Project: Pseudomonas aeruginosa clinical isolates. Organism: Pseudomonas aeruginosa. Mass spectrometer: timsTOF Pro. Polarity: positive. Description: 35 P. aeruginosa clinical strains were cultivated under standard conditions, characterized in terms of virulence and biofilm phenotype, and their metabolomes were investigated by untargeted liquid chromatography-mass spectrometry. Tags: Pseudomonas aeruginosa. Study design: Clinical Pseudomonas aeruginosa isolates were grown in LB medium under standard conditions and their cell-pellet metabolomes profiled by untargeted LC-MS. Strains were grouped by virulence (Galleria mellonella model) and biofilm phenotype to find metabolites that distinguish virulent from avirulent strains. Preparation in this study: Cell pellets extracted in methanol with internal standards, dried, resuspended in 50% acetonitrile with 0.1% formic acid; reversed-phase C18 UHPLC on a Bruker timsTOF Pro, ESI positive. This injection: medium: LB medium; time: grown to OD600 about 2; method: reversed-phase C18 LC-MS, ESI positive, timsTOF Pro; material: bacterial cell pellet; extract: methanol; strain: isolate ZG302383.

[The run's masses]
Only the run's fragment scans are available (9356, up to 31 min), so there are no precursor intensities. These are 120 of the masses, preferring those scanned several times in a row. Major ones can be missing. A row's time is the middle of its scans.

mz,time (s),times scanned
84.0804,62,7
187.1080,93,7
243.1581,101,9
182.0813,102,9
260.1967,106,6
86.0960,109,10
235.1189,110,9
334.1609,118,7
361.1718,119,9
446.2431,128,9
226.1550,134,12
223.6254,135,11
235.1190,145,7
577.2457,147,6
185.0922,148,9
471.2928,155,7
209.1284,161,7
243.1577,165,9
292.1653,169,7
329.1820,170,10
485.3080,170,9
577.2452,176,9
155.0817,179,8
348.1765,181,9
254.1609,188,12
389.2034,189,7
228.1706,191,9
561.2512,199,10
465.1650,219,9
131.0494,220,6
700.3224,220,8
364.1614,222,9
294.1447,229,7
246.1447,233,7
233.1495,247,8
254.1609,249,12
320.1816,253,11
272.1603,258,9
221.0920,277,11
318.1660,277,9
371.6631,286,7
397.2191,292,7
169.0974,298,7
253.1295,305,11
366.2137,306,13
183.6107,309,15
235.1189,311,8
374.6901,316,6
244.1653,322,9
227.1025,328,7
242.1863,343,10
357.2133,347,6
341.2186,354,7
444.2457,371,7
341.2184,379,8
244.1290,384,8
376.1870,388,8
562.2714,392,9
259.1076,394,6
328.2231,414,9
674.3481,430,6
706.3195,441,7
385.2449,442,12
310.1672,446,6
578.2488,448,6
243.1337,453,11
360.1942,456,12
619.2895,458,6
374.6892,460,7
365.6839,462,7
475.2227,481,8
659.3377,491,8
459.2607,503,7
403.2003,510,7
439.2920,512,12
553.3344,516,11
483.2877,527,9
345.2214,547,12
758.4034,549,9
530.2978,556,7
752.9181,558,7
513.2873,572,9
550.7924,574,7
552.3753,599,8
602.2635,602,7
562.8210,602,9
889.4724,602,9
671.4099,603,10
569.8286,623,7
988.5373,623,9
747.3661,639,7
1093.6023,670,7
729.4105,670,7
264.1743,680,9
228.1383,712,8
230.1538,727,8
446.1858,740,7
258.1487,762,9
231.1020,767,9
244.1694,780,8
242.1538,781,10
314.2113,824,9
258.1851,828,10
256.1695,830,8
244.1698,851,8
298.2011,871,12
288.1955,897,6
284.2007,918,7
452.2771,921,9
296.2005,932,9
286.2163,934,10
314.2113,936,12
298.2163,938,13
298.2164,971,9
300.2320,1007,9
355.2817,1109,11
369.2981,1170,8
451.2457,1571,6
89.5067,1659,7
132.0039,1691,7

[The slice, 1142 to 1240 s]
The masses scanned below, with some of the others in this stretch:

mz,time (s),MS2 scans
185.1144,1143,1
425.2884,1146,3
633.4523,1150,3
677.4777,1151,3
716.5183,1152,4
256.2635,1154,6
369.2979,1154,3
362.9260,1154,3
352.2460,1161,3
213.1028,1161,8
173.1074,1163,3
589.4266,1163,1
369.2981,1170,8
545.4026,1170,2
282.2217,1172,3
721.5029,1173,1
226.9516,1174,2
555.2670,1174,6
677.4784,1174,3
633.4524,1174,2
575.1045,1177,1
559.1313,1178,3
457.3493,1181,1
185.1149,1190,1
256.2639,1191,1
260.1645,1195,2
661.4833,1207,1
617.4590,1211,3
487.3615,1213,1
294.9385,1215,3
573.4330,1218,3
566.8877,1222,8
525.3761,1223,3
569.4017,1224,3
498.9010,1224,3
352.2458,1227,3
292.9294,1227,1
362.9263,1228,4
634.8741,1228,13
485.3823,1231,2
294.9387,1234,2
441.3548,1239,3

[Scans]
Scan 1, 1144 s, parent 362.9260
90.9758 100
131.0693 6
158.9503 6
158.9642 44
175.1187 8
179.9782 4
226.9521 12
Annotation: Likely salt cluster ion.

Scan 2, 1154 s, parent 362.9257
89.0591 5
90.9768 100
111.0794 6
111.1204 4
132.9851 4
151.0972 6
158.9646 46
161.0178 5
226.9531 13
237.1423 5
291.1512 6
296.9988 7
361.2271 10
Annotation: Likely salt cluster ion.

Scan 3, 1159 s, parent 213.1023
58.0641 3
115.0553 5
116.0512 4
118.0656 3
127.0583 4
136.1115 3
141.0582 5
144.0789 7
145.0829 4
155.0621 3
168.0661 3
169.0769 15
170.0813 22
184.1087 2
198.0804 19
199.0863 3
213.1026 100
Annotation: Composition C13H13N2O+; not identified further. A better scan would help confirm this.

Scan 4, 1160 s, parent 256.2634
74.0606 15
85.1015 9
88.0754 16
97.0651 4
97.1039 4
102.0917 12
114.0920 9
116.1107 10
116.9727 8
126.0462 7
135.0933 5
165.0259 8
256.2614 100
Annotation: Candidate ion formulas, none certain: C16H34NO+ 0.80. If right, neutral C16H33NO, [M+H]+. If C16H34NO+: assigned product ions: 114.0920 C6H12NO+, 102.0917 C5H12NO+, 97.0651 C6H9O+, 88.0754 C4H10NO+, 85.1015 C6H13+, 74.0606 C3H8NO+.

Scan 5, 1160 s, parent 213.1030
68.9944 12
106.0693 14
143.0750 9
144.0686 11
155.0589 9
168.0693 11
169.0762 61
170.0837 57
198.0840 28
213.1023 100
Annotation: Likely Harmine, COc1ccc2c(c1)[nH]c1c(C)nccc12 (C13H12N2O, [M+H]+).
Possible structures for C13H12N2O [M+H]+ (probability):
  Harmine, COc1ccc2c(c1)[nH]c1c(C)nccc12: 0.85
  not listed: 0.15
Annotated peaks:
  213.1023: C13H13N2O+ precursor
  170.0837: C11H10N2+•
  169.0762: C11H9N2+ (loss of C2H4O)
  168.0693: C11H8N2+•
  144.0686: C9H8N2+•

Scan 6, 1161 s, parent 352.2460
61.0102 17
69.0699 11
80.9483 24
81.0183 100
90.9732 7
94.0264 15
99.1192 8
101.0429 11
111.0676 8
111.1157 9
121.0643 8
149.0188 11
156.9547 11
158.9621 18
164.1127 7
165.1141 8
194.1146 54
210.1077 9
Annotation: Tentative composition C18H35NNaO4+.
Possible structures for C18H35NO4 [M+Na]+ (probability):
  CCCCCCCCC1OOC(CCCCCCCC(N)=O)O1 (in silico): 0.14
  not listed: 0.86
Annotated peaks:
  194.1146: C9H17NNaO2+
  121.0643: C8H9O+
  94.0264: C3H5NNaO+
  69.0699: C5H9+

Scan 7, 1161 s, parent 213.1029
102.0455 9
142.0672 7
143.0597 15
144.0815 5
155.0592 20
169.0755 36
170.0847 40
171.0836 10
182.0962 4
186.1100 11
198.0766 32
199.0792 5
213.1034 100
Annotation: Likely formula C13H12N2O ([M+H]+, ion C13H13N2O+). A better scan would help confirm this.
Possible structures for C13H12N2O [M+H]+ (probability):
  Harmine, COc1ccc2c(c1)[nH]c1c(C)nccc12: 0.26
  6-Methoxyharman, COc1ccc2[nH]c3c(C)nccc3c2c1: 0.13
  not listed: 0.61
Annotated peaks:
  213.1034: C13H13N2O+ precursor
  170.0847: C11H10N2+•
  169.0755: C11H9N2+ (loss of C2H4O)
  144.0815: C10H10N+ (loss of C3H3NO)
  143.0597: C9H7N2+ (loss of C4H6O)

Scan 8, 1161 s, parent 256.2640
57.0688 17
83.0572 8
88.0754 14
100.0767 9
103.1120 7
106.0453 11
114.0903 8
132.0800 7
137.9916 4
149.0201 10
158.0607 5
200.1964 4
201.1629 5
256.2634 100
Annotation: Composition C16H34NO+; not identified further. A better scan would help confirm this.

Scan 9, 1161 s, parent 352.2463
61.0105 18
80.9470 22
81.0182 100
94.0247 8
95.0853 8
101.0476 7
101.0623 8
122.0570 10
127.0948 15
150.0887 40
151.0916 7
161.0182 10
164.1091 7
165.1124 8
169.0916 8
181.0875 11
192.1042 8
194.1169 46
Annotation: Tentative composition C18H35NNaO4+.
Possible structures for C18H35NO4 [M+Na]+ (probability):
  CCCCCCCCC1OOC(CCCCCCCC(N)=O)O1 (in silico): 0.14
  not listed: 0.86
Annotated peaks:
  165.1124: C7H17O4+
  150.0887: C7H13NNaO+
  122.0570: C5H9NNaO+
  95.0853: C7H11+

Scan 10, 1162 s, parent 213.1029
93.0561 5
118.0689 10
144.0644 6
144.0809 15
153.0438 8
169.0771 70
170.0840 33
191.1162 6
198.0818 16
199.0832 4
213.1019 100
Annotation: Tentative composition C13H13N2O+. A better scan would help confirm this.
Possible structures for C13H12N2O [M+H]+ (probability):
  Harmine, COc1ccc2c(c1)[nH]c1c(C)nccc12: 0.27
  6-Methoxyharman, COc1ccc2[nH]c3c(C)nccc3c2c1: 0.05
  7-methoxy-1-methyl-2H-pyrido[3,4-b]indole, COc1ccc2c3cc[nH]c(C)c-3nc2c1: 0.03
  not listed: 0.65
Annotated peaks:
  213.1019: C13H13N2O+ precursor
  170.0840: C11H10N2+•
  169.0771: C11H9N2+ (loss of C2H4O)
  144.0809: C10H10N+ (loss of C3H3NO)

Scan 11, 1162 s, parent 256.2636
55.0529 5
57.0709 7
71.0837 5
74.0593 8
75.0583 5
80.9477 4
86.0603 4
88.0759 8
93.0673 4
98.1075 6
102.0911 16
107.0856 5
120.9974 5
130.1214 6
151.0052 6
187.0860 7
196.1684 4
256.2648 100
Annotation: Likely formula C16H33NO ([M+H]+, ion C16H34NO+).

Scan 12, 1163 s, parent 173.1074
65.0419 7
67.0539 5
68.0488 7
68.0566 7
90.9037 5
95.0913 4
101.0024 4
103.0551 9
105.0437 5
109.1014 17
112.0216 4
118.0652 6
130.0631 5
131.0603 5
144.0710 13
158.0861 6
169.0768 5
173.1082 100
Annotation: Tentative composition C11H13N2+.

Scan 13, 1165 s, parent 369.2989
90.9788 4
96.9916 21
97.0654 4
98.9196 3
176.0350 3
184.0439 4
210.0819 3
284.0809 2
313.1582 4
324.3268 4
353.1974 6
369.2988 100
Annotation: Tentative composition C22H41O4+.

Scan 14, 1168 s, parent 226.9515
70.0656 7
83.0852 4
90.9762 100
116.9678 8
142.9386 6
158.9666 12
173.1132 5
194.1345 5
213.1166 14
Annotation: Likely salt cluster ion. A better scan would help confirm this.

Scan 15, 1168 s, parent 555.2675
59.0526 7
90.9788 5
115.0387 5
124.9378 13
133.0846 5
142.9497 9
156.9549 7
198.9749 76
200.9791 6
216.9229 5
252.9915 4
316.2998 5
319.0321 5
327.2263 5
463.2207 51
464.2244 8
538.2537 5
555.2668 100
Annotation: Low-mass fragments fit 115.0387 C5H7O3+.

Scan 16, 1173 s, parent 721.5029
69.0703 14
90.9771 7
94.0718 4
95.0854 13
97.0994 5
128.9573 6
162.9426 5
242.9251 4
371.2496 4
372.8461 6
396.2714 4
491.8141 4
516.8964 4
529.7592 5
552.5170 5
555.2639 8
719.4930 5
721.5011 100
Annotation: Low-mass fragments fit 95.0854 C7H11+, 69.0703 C5H9+.

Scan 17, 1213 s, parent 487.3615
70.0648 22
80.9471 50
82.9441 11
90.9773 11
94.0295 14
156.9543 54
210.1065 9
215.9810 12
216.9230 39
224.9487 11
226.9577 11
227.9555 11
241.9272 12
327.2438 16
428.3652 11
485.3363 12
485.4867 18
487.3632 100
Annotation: Low-mass fragments fit 94.0295 C5H4NO+, 70.0648 C4H8N+.

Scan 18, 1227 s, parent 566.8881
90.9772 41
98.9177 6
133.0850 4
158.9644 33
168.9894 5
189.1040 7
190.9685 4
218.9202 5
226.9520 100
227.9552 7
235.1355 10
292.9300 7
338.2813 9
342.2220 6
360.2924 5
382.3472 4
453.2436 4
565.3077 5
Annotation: Likely salt cluster ion.

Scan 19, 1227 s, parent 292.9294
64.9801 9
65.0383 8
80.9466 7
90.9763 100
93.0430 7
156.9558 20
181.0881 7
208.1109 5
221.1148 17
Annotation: Likely inorganic or metal-containing ion. A better scan would help confirm this.

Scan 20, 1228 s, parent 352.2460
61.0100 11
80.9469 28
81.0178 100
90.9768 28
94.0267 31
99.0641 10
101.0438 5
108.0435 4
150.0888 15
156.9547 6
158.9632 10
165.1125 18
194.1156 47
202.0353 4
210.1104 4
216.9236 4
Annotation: Likely formula C18H35NO4 ([M+Na]+, ion C18H35NNaO4+). A better scan would help confirm this.
Possible structures for C18H35NO4 [M+Na]+ (probability):
  CCCCCCCCC1OOC(CCCCCCCC(N)=O)O1 (in silico): 0.11
  not listed: 0.89
Annotated peaks:
  210.1104: C9H17NNaO3+
  194.1156: C9H17NNaO2+
  165.1125: C7H17O4+
  150.0888: C7H13NNaO+
  94.0267: C3H5NNaO+

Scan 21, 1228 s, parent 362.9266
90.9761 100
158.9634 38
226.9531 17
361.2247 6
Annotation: Likely salt cluster ion.

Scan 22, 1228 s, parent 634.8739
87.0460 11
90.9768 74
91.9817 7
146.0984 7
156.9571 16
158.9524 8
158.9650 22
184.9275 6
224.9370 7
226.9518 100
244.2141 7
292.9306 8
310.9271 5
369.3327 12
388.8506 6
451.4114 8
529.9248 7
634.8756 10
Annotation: Likely salt cluster ion.

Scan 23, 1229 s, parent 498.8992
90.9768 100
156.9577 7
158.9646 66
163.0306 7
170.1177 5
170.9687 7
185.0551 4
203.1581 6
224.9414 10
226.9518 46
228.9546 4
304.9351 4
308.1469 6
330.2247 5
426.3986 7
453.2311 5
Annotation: Likely salt cluster ion.

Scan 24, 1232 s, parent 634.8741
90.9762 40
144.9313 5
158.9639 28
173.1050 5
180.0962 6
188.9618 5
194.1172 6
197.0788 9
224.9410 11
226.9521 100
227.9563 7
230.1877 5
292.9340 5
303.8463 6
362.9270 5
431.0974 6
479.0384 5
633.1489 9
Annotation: Likely salt cluster ion.

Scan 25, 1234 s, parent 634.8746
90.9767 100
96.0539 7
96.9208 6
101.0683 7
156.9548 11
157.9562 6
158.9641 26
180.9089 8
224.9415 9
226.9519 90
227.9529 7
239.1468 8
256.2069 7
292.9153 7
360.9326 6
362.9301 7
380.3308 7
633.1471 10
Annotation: Likely salt cluster ion.

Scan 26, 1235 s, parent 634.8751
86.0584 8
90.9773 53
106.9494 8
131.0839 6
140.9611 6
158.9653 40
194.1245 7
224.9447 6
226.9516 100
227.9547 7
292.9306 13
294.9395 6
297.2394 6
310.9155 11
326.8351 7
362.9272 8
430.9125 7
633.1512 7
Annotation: Likely salt cluster ion.

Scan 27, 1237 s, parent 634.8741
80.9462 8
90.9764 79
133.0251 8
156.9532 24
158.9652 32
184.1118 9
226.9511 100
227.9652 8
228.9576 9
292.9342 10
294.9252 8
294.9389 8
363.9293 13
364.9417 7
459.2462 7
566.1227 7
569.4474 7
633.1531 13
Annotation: Likely salt cluster ion.

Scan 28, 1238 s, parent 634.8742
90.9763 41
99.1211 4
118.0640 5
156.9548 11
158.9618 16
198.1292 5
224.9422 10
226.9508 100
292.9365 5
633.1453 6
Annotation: Likely salt cluster ion.

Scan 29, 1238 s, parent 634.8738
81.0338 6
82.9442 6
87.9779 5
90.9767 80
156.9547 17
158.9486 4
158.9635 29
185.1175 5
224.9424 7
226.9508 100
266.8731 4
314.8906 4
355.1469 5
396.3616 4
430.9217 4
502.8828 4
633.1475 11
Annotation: Likely salt cluster ion.

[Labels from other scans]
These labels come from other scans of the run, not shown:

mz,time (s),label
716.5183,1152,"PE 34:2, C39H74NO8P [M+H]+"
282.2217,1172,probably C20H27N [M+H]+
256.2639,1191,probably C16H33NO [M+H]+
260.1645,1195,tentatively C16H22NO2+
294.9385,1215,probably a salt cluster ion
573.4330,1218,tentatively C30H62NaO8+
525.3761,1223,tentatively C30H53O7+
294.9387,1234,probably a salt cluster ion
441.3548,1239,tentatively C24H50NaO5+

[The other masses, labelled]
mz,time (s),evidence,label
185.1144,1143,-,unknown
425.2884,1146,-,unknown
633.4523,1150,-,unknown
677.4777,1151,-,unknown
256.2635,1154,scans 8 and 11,probably C16H33NO [M+H]+
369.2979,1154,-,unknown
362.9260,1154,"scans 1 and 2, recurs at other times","probably a salt cluster ion (perhaps background, or a peak's tail)"
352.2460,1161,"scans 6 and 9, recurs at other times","tentatively C18H35NNaO4+ (perhaps background, or a peak's tail)"
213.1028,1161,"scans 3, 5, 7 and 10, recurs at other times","likely Harmine, C13H12N2O [M+H]+ (perhaps background, or a peak's tail)"
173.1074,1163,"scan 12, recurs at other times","tentatively C11H13N2+ (perhaps background, or a peak's tail)"
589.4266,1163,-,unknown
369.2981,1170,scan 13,tentatively C22H41O4+
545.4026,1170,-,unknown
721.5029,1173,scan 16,unknown
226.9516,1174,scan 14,probably a salt cluster ion
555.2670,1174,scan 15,unknown
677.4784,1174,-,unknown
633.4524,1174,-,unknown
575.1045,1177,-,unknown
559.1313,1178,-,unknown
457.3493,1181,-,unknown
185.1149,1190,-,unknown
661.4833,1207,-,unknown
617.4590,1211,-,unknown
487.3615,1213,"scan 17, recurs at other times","unknown (perhaps background, or a peak's tail)"
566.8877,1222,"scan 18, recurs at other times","probably a salt cluster ion (perhaps background, or a peak's tail)"
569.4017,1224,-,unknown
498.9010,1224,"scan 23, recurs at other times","probably a salt cluster ion (perhaps background, or a peak's tail)"
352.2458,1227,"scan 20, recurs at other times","probably C18H35NO4 [M+Na]+ (perhaps background, or a peak's tail)"
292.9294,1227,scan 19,probably an inorganic or metal-containing ion
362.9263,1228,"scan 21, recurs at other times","probably a salt cluster ion (perhaps background, or a peak's tail)"
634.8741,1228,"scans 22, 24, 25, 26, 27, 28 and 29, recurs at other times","probably a salt cluster ion (perhaps background, or a peak's tail)"
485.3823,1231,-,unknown